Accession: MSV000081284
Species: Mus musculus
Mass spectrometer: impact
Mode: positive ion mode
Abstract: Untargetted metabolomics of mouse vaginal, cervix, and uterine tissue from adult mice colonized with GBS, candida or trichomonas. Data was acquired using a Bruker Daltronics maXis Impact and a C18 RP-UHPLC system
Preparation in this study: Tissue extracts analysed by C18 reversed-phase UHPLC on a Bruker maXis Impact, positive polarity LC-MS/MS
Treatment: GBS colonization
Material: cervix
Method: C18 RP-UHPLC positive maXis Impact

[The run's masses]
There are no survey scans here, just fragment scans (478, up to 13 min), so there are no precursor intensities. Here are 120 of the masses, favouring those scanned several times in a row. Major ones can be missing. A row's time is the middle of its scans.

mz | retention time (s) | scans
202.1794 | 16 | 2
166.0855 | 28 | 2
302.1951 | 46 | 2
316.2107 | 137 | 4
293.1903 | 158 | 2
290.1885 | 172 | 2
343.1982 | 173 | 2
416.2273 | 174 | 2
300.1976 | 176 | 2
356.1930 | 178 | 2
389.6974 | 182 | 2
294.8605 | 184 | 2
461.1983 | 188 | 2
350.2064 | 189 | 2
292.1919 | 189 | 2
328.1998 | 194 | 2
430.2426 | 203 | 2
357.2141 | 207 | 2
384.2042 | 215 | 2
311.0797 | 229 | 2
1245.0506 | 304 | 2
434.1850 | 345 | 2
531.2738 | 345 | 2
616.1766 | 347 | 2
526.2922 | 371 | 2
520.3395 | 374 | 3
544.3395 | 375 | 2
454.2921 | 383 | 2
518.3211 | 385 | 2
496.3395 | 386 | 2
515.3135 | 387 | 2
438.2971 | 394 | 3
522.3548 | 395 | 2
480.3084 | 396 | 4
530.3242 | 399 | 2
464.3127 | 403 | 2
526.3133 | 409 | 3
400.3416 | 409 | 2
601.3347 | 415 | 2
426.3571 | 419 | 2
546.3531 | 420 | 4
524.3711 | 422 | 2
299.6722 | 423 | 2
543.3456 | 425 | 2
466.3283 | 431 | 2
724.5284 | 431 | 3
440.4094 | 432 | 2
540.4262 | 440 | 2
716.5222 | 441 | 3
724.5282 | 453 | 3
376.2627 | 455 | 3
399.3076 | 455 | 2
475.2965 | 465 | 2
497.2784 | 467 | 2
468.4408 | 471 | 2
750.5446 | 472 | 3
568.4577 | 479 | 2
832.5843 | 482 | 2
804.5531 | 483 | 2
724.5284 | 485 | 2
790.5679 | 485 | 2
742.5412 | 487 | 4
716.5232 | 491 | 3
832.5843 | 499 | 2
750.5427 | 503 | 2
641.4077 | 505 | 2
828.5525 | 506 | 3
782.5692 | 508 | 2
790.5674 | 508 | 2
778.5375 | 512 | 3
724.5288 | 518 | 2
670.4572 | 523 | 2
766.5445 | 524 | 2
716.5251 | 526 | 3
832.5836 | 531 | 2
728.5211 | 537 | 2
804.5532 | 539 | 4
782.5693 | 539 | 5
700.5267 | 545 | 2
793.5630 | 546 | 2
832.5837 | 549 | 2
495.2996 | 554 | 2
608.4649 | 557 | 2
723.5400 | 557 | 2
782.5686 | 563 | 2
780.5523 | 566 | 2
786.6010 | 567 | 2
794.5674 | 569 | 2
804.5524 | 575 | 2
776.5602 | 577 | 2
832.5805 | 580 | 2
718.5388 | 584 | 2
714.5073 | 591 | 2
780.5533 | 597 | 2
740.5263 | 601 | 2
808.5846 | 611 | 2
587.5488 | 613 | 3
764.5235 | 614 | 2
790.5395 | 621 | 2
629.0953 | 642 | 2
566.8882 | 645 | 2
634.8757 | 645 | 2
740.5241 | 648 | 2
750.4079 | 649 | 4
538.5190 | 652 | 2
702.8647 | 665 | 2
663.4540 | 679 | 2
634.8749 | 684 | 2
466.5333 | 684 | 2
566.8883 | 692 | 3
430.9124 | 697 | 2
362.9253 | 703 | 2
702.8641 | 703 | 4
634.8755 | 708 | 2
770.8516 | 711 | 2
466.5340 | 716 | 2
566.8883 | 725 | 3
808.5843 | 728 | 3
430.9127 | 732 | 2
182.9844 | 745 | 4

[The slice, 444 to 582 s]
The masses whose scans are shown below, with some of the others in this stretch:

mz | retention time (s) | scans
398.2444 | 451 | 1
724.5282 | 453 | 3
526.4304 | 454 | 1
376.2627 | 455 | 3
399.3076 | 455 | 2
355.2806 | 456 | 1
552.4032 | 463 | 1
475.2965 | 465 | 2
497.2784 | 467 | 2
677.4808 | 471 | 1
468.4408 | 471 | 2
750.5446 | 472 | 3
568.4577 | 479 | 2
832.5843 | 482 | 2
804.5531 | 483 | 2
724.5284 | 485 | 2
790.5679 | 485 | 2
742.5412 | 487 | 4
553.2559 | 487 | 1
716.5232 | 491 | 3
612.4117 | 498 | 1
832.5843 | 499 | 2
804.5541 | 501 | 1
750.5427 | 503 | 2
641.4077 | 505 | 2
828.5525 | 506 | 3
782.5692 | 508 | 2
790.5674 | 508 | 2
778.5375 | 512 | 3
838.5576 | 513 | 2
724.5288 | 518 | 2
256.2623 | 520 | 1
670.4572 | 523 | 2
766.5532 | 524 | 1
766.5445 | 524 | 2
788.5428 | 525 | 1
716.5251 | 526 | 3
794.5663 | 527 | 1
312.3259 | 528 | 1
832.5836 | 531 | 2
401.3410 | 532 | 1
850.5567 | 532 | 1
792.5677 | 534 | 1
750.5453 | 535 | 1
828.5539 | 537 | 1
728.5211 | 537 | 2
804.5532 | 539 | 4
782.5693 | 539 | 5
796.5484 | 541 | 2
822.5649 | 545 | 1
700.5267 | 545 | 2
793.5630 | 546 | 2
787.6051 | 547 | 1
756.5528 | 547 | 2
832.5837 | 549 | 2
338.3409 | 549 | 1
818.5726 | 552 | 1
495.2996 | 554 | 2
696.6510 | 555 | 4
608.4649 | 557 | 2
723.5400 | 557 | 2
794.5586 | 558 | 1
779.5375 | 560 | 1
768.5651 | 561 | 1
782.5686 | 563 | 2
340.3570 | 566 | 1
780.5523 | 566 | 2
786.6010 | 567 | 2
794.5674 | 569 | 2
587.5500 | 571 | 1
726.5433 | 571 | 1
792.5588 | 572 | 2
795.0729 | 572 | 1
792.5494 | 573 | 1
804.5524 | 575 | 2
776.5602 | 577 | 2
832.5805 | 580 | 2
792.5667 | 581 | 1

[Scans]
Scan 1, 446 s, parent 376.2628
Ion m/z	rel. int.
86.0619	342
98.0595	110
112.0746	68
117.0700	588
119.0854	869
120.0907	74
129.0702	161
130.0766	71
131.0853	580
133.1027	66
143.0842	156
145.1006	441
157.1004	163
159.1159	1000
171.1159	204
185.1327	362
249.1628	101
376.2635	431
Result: Likely formula C26H33NO ([M+H]+, ion C26H34NO+). Estimated probability 0.86.
Annotated peaks:
  98.0595 = C5H8NO+
  117.0700 = C9H9+
  119.0854 = C9H11+
  129.0702 = C10H9+
  131.0853 = C10H11+
  145.1006 = C11H13+
  157.1004 = C12H13+
  159.1159 = C12H15+
  171.1159 = C13H15+
  185.1327 = C14H17+
  249.1628 = C19H21+
  376.2635 = C26H34NO+ (precursor)

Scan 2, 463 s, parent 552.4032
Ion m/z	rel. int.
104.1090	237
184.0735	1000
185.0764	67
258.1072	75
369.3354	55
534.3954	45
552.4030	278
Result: Likely formula C28H58NO7P ([M+H]+, ion C28H59NO7P+). Estimated probability 0.96. Class: Glycerophospholipids.
Annotated peaks:
  369.3354 = C23H45O3+
  552.4030 = C28H59NO7P+ (precursor)

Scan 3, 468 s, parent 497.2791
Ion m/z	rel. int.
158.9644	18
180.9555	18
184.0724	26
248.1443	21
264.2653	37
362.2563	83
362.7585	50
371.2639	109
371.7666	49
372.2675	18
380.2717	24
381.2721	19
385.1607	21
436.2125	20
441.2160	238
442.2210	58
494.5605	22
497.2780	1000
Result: Tentatively Cc1c(C)c(S(=O)(=O)NC(N)=NCCCC(N)C(=O)OC(C)(C)C)c(C)c2c1OC(C)(C)CC2 (C24H40N4O5S, [M+H]+). A better scan would help confirm this. Estimated probability 0.53.
Annotated peaks:
  362.2563 = C21H34N2O3+•
  371.2639 = C18H35N4O4+
  380.2717 = C21H38N3OS+
  441.2160 = C20H33N4O5S+ (loss of C4H8)
  497.2780 = C24H41N4O5S+ (precursor)
Chance of each structure for C24H40N4O5S [M+H]+:
  53% Cc1c(C)c(S(=O)(=O)NC(N)=NCCCC(N)C(=O)OC(C)(C)C)c(C)c2c1OC(C)(C)CC2
  47% something else

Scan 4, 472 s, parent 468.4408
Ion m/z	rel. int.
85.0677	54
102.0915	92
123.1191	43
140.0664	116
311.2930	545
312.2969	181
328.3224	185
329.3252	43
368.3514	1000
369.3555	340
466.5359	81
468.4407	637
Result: Tentatively CCCCCCCCCCCCCCCCCC(=O)OCCN1C(C)(C)CC(O)CC1(C)C or a related isomer (C29H57NO3, [M+H]+). Estimated probability 0.62. Class: Fatty Acyls.
Annotated peaks:
  102.0915 = C5H12NO+
  311.2930 = C20H39O2+
  328.3224 = C20H42NO2+
  368.3514 = C23H46NO2+
  468.4407 = C29H58NO3+ (precursor)

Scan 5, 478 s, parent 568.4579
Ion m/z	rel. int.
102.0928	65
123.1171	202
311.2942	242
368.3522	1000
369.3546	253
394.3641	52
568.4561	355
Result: Likely formula C33H61NO6 ([M+H]+, ion C33H62NO6+). Estimated probability 0.85.
Annotated peaks:
  123.1171 = C9H15+
  311.2942 = C20H39O2+
  368.3522 = C23H46NO2+
  568.4561 = C33H62NO6+ (precursor)
Chance of each structure for C33H61NO6 [M+H]+:
  21% CCCCCCCCCCCCCCCCCC(=O)OCCN1C(C)(C)CC(OC(=O)CCC(=O)O)CC1(C)C (in silico)
  79% something else

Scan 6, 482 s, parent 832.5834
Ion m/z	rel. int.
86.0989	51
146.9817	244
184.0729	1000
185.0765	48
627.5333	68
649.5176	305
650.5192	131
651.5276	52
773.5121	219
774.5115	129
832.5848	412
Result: Tentative composition C46H84NNaO8P+. Estimated probability 0.61. Class: Glycerophospholipids.
Annotated peaks:
  146.9817 = C2H5NaO4P+
  773.5121 = C43H75NaO8P+ (loss of C3H9N)
  832.5848 = C46H84NNaO8P+ (precursor)

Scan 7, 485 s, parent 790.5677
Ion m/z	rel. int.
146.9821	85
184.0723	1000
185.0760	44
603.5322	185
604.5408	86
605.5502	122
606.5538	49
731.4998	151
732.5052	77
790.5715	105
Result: Tentative composition C44H82NNaO7P+. Another ion of the same compound would help confirm this. Estimated probability 0.71.
Annotated peaks:
  146.9821 = C2H5NaO4P+
  731.4998 = C41H73NaO7P+ (loss of C3H9N)
  790.5715 = C44H82NNaO7P+ (precursor)

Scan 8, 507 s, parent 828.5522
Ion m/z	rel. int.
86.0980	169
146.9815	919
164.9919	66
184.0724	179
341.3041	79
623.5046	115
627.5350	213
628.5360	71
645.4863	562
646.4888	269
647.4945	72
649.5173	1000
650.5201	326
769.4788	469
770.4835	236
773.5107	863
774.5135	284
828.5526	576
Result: Tentative composition C46H80NNaO8P+. Estimated probability 0.53.
Annotated peaks:
  146.9815 = C2H5NaO4P+
  164.9919 = C2H7NaO5P+
  341.3041 = C21H41O3+
  623.5046 = C41H67O4+
  769.4788 = C43H71NaO8P+ (loss of C3H9N)
  770.4835 = C43H72NaO8P+•
  828.5526 = C46H80NNaO8P+ (precursor)

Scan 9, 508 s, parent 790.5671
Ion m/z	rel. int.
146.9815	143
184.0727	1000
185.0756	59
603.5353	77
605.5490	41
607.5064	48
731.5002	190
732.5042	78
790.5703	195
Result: Tentative composition C44H82NNaO7P+. Estimated probability 0.74. Class: Glycerophospholipids.
Annotated peaks:
  146.9815 = C2H5NaO4P+
  731.5002 = C41H73NaO7P+ (loss of C3H9N)
  790.5703 = C44H82NNaO7P+ (precursor)

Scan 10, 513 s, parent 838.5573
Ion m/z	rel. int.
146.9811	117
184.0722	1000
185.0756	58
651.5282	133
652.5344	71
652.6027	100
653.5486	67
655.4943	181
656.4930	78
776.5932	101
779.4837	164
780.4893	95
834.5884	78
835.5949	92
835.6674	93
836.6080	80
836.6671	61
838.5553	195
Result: Tentative composition C46H81NO10P+. Estimated probability 0.78. Class: Glycerophospholipids.
Annotated peaks:
  652.6027 = C44H78NO2+
  779.4837 = C43H72O10P+ (loss of C3H9N)
  838.5553 = C46H81NO10P+ (precursor)

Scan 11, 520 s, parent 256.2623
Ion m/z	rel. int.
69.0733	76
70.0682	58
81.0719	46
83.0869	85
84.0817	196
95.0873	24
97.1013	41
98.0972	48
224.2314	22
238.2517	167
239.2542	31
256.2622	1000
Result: Ion formula C16H34NO+; adduct and structure open. A better scan would help confirm this.

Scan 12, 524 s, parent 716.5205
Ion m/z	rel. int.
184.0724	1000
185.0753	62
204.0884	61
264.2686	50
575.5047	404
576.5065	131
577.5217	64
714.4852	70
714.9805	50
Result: Ion formula C39H75NO8P+; adduct and structure open. Estimated probability 0.98. Class: Glycerophospholipids. A better scan would help confirm this.
Annotated peaks:
  264.2686 = C18H34N+
  575.5047 = C37H67O4+
  577.5217 = C37H69O4+

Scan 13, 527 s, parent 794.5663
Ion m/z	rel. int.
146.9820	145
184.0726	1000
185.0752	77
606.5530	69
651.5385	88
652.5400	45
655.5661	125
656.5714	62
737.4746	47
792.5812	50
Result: Likely formula C45H80NO8P ([M+H]+, ion C45H81NO8P+). Estimated probability 0.95. Class: Glycerophospholipids.
Annotated peaks:
  655.5661 = C43H75O4+

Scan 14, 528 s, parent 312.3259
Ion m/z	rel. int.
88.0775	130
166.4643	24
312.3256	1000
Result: Ion formula C20H42NO+; adduct and structure open. A better scan would help confirm this.

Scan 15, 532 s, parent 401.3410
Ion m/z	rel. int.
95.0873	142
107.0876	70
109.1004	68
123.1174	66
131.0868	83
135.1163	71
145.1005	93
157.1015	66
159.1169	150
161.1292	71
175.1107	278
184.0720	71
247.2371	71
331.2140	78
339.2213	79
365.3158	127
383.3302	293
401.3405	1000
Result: Likely formula C27H44O2 ([M+H]+, ion C27H45O2+).

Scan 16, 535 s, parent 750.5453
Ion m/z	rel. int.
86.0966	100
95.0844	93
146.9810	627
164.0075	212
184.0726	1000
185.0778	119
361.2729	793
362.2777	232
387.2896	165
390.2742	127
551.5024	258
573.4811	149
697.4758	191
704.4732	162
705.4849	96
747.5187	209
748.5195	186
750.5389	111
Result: Tentative composition C43H77NO7P+. A better scan would help confirm this. Estimated probability 0.83.
Annotated peaks:
  86.0966 = C5H12N+
  361.2729 = C23H37O3+
  387.2896 = C25H39O3+
  551.5024 = C35H67O4+
  705.4849 = C41H70O7P+ (loss of C2H7N)
  750.5389 = C43H77NO7P+ (precursor)

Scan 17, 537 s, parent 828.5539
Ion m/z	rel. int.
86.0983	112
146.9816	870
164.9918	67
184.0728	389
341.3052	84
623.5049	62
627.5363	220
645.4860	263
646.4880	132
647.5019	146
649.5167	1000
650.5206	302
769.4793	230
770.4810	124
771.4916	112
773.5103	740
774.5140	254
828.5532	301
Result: Tentative composition C46H80NNaO8P+. Estimated probability 0.53.
Annotated peaks:
  146.9816 = C2H5NaO4P+
  164.9918 = C2H7NaO5P+
  341.3052 = C21H41O3+
  623.5049 = C41H67O4+
  627.5363 = C41H71O4+
  769.4793 = C43H71NaO8P+ (loss of C3H9N)
  771.4916 = C43H73NaO8P+ (loss of C3H7N)

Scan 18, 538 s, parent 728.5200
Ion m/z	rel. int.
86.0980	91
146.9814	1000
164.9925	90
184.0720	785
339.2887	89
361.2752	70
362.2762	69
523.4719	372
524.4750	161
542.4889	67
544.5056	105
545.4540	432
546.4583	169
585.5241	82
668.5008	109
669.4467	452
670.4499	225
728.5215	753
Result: Likely formula C38H76NO8P ([M+Na]+, ion C38H76NNaO8P+). Estimated probability 0.75. Class: Glycerophospholipids.
Annotated peaks:
  146.9814 = C2H5NaO4P+
  164.9925 = C2H7NaO5P+
  361.2752 = C23H37O3+
  542.4889 = C34H65NNaO2+
  544.5056 = C34H67NNaO2+
  669.4467 = C35H67NaO8P+ (loss of C3H9N)
  728.5215 = C38H76NNaO8P+ (precursor)

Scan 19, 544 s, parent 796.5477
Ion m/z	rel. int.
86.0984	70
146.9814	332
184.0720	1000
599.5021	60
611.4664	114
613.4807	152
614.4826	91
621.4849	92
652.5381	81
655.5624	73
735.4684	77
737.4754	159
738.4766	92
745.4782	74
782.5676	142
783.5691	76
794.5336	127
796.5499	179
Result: Ion formula C42H80NNaO9P+; adduct and structure open. Another ion of the same compound would help confirm this.

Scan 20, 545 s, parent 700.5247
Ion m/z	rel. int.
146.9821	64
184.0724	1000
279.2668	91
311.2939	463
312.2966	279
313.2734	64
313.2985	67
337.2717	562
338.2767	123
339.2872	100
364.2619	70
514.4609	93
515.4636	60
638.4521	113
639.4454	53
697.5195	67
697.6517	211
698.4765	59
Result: Tentative composition C39H75NO7P+. Estimated probability 0.69. Class: Glycerophospholipids.
Annotated peaks:
  311.2939 = C20H39O2+
  313.2734 = C19H37O3+
  514.4609 = C34H60NO2+
  515.4636 = C38H59+
  638.4521 = C36H65NO6P+

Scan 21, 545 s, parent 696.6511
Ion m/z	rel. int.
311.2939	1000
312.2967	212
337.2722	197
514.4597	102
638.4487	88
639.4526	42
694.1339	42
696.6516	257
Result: Tentative composition C43H86NO5+. Estimated probability 0.61.
Annotated peaks:
  311.2939 = C20H39O2+
  337.2722 = C21H37O3+
  696.6516 = C43H86NO5+ (precursor)
Chance of each structure for C43H86NO5 [M]+:
  48% 2-hydroxyethyl-methyl-bis(2-octadecanoyloxyethyl)azanium, CCCCCCCCCCCCCCCCCC(=O)OCC[N+](C)(CCO)CCOC(=O)CCCCCCCCCCCCCCCCC
  52% something else

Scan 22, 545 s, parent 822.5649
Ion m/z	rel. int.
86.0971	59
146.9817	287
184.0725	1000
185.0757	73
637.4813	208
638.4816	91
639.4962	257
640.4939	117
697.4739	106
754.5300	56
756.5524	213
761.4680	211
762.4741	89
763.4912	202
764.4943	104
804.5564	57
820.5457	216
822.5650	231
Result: Tentatively the lipid PC 38:6;O (C46H80NO9P, [M+H]+). Estimated probability 0.53.
Annotated peaks:
  86.0971 = C5H12N+
  756.5524 = C42H79NO8P+ (loss of C4H2O)
  763.4912 = C43H72O9P+ (loss of C3H9N)
  804.5564 = C46H79NO8P+ (loss of H2O)
  822.5650 = C46H81NO9P+ (precursor)

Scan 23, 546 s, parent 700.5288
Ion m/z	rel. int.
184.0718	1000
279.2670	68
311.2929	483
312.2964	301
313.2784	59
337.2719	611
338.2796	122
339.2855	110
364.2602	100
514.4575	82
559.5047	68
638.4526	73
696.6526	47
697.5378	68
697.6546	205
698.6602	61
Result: Tentative composition C39H75NO7P+.

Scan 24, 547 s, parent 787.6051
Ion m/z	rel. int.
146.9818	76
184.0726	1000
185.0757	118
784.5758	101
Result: Ion formula C44H85NO8P+; adduct and structure open. Estimated probability 0.90. Class: Glycerophospholipids. What was isolated is the M+1 isotope of that ion.

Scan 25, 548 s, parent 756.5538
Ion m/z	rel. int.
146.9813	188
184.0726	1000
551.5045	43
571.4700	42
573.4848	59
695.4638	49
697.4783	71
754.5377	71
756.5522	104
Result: Likely formula C42H78NO8P ([M+H]+, ion C42H79NO8P+). Estimated probability 0.87. Class: Glycerophospholipids.
Annotated peaks:
  551.5045 = C35H67O4+
  571.4700 = C37H63O4+
  697.4783 = C39H70O8P+ (loss of C3H9N)
  756.5522 = C42H79NO8P+ (precursor)

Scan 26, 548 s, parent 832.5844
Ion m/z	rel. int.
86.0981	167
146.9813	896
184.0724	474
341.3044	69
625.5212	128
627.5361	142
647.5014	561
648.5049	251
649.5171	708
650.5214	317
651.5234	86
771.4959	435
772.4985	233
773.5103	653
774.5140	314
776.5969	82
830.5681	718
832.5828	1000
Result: Tentative composition C48H83NO8P+. A better scan would help confirm this. Estimated probability 0.89.
Annotated peaks:
  341.3044 = C21H41O3+
  625.5212 = C41H69O4+
  627.5361 = C41H71O4+
  773.5103 = C45H74O8P+ (loss of C3H9N)
  776.5969 = C46H83NO6P+ (loss of C2O2)
  832.5828 = C48H83NO8P+ (precursor)

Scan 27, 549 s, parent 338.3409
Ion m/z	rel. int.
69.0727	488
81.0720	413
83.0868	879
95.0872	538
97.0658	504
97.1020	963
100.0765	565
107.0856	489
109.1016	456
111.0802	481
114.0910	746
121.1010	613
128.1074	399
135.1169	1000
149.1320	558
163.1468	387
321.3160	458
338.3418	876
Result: Likely formula C22H43NO ([M+H]+, ion C22H44NO+). Estimated probability 0.96. Class: Fatty Acyls.
Annotated peaks:
  97.0658 = C6H9O+
  97.1020 = C7H13+
  100.0765 = C5H10NO+
  107.0856 = C8H11+
  109.1016 = C8H13+
  111.0802 = C7H11O+
  114.0910 = C6H12NO+
  121.1010 = C9H13+
  128.1074 = C7H14NO+
  135.1169 = C10H15+
  149.1320 = C11H17+
  321.3160 = C22H41O+ (loss of NH3)
  338.3418 = C22H44NO+ (precursor)

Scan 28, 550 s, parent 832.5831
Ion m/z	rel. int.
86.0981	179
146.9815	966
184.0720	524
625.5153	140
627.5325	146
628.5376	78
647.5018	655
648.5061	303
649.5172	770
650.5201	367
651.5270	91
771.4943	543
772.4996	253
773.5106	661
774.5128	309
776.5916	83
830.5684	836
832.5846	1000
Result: Tentative composition C48H83NO8P+. A better scan would help confirm this.

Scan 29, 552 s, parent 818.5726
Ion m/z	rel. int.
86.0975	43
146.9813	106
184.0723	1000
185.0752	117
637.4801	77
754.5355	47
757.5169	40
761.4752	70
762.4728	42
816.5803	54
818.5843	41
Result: Tentative composition C47H81NO8P+. A better scan would help confirm this. Estimated probability 0.71.
Annotated peaks:
  754.5355 = C42H77NO8P+ (loss of C5H4)
  757.5169 = C45H74O7P+ (loss of C2H7NO)

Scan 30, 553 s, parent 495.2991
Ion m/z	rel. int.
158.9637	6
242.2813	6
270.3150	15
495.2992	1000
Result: Ion formula C29H45NaO3P+; adduct and structure open. Another ion of the same compound would help confirm this.

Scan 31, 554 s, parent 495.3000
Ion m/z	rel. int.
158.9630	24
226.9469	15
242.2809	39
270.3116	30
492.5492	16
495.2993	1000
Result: Ion formula C29H45NaO3P+; adduct and structure open. Another ion of the same compound would help confirm this.

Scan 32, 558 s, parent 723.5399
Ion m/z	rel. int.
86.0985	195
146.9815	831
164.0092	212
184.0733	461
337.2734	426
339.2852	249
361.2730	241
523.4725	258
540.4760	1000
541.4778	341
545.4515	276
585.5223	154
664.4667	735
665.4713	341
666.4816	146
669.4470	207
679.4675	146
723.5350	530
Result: Mass differences fit C3H9N to 664.4667.

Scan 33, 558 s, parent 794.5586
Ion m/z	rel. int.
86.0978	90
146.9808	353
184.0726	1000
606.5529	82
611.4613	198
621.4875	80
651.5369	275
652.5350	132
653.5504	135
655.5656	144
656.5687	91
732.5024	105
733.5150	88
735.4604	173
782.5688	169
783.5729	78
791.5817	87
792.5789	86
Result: Tentative composition C45H79NO8P+.

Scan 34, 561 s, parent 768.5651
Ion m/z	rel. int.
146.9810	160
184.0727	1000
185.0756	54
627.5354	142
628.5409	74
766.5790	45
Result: Tentatively the lipid PC 32:0;O2 (C40H80NO10P, [M+H]+). What was isolated is the M+2 isotope of that ion. Estimated probability 0.59.

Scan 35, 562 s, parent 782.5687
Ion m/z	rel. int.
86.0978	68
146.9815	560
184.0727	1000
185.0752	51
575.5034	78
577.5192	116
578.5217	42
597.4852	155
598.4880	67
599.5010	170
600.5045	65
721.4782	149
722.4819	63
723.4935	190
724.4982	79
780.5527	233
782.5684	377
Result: Tentative composition C44H81NO8P+. Estimated probability 0.70. Class: Glycerophospholipids.
Annotated peaks:
  575.5034 = C37H67O4+
  577.5192 = C37H69O4+
  599.5010 = C39H67O4+
  723.4935 = C41H72O8P+ (loss of C3H9N)
  782.5684 = C44H81NO8P+ (precursor)

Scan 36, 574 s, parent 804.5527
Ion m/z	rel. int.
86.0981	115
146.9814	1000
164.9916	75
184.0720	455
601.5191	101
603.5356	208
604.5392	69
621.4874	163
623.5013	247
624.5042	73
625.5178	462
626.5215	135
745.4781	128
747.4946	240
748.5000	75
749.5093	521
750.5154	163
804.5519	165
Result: Tentative composition C46H79NO8P+. A better scan would help confirm this.

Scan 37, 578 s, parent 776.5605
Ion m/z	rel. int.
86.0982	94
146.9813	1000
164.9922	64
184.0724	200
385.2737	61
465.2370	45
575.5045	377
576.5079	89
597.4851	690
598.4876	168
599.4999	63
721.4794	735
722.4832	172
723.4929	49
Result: Tentative composition C45H79NO7P+. Another ion of the same compound would help confirm this. Much of the strong signal is not assigned to this ion.

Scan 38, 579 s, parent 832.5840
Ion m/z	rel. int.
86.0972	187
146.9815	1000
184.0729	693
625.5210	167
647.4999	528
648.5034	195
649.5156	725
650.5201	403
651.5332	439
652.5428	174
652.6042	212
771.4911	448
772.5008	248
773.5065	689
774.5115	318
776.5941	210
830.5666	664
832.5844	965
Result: Tentative composition C48H83NO8P+. A better scan would help confirm this. Estimated probability 0.89.
Annotated peaks:
  86.0972 = C5H12N+
  625.5210 = C41H69O4+
  647.4999 = C36H72O7P+
  649.5156 = C36H74O7P+
  652.6042 = C44H78NO2+
  772.5008 = C45H73O8P+•
  776.5941 = C46H83NO6P+ (loss of C2O2)
  832.5844 = C48H83NO8P+ (precursor)

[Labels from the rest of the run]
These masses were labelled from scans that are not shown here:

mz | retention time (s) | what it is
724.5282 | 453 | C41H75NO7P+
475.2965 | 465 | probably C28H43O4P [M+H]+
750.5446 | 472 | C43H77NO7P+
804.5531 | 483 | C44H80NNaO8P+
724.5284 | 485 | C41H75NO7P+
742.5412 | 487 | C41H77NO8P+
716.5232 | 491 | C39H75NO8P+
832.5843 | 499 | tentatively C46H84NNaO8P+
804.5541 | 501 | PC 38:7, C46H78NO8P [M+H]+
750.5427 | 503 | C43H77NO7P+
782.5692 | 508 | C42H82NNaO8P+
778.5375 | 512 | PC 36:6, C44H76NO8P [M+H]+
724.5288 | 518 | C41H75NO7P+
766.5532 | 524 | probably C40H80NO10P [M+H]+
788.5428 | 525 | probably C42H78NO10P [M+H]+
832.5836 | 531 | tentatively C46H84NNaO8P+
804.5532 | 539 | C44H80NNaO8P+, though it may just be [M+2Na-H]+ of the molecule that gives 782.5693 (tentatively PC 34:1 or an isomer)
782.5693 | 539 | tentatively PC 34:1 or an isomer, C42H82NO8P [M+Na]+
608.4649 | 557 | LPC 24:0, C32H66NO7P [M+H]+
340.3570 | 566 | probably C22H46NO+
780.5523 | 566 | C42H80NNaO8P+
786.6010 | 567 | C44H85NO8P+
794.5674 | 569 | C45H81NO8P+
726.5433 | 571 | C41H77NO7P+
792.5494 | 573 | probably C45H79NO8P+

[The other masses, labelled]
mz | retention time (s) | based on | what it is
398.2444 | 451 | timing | probably [M+Na]+ of the molecule that gives 376.2627 (C26H33NO)
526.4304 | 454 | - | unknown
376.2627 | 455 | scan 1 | probably C26H33NO [M+H]+
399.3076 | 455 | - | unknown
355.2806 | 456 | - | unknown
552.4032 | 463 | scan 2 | probably C28H58NO7P [M+H]+
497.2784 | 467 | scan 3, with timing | tentatively Cc1c(C)c(S(=O)(=O)NC(N)=NCCCC(N)C(=O)OC(C)(C)C)c(C)c2c1OC(C)(C)CC2, C24H40N4O5S [M+H]+, though it may just be [M+Na]+ of the molecule that gives 475.2965 (C28H43O4P)
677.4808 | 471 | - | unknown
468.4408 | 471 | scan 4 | tentatively CCCCCCCCCCCCCCCCCC(=O)OCCN1C(C)(C)CC(O)CC1(C)C or an isomer, C29H57NO3 [M+H]+, usually a lab contaminant
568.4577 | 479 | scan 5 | probably C33H61NO6 [M+H]+
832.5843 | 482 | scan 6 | tentatively C46H84NNaO8P+
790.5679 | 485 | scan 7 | tentatively C44H82NNaO7P+
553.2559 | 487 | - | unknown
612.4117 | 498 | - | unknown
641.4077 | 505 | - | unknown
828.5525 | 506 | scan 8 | tentatively C46H80NNaO8P+
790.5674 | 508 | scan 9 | tentatively C44H82NNaO7P+
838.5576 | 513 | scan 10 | tentatively C46H81NO10P+
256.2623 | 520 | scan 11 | probably C16H34NO+
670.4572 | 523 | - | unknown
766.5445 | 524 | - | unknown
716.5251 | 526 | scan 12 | probably C39H75NO8P+
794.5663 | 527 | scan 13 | probably C45H80NO8P [M+H]+
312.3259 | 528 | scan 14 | probably C20H42NO+
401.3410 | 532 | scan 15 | probably C27H44O2 [M+H]+
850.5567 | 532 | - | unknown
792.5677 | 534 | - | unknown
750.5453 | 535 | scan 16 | tentatively C43H77NO7P+
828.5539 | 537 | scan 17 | tentatively C46H80NNaO8P+
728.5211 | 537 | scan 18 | probably C38H76NO8P [M+Na]+
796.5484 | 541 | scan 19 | probably C42H80NNaO9P+
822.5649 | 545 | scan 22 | tentatively PC 38:6;O, C46H80NO9P [M+H]+
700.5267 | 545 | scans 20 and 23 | tentatively C39H75NO7P+
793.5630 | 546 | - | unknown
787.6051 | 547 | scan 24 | perhaps an isotope peak of C44H85NO8P+
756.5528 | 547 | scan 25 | probably C42H78NO8P [M+H]+
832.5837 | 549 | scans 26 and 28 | tentatively C48H83NO8P+
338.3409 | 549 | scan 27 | probably C22H43NO [M+H]+
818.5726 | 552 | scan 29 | tentatively C47H81NO8P+
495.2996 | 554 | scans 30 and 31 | probably C29H45NaO3P+
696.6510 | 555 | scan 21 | tentatively C43H86NO5+
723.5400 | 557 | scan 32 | unknown
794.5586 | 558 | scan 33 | perhaps an isotope peak of C45H79NO8P+
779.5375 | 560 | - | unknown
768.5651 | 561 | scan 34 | perhaps an isotope peak of C40H81NO10P+
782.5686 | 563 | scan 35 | tentatively C44H81NO8P+
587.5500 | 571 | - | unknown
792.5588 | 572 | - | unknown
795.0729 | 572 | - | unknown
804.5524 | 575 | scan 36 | tentatively C46H79NO8P+
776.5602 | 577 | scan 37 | tentatively C45H79NO7P+ (the spectrum may be mixed)
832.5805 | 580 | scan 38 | tentatively C48H83NO8P+
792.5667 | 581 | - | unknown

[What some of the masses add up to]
- At 455 s, 2 masses probably come from one molecule, C26H33NO: 376.2627 [M+H]+ and 398.2444 [M+Na]+.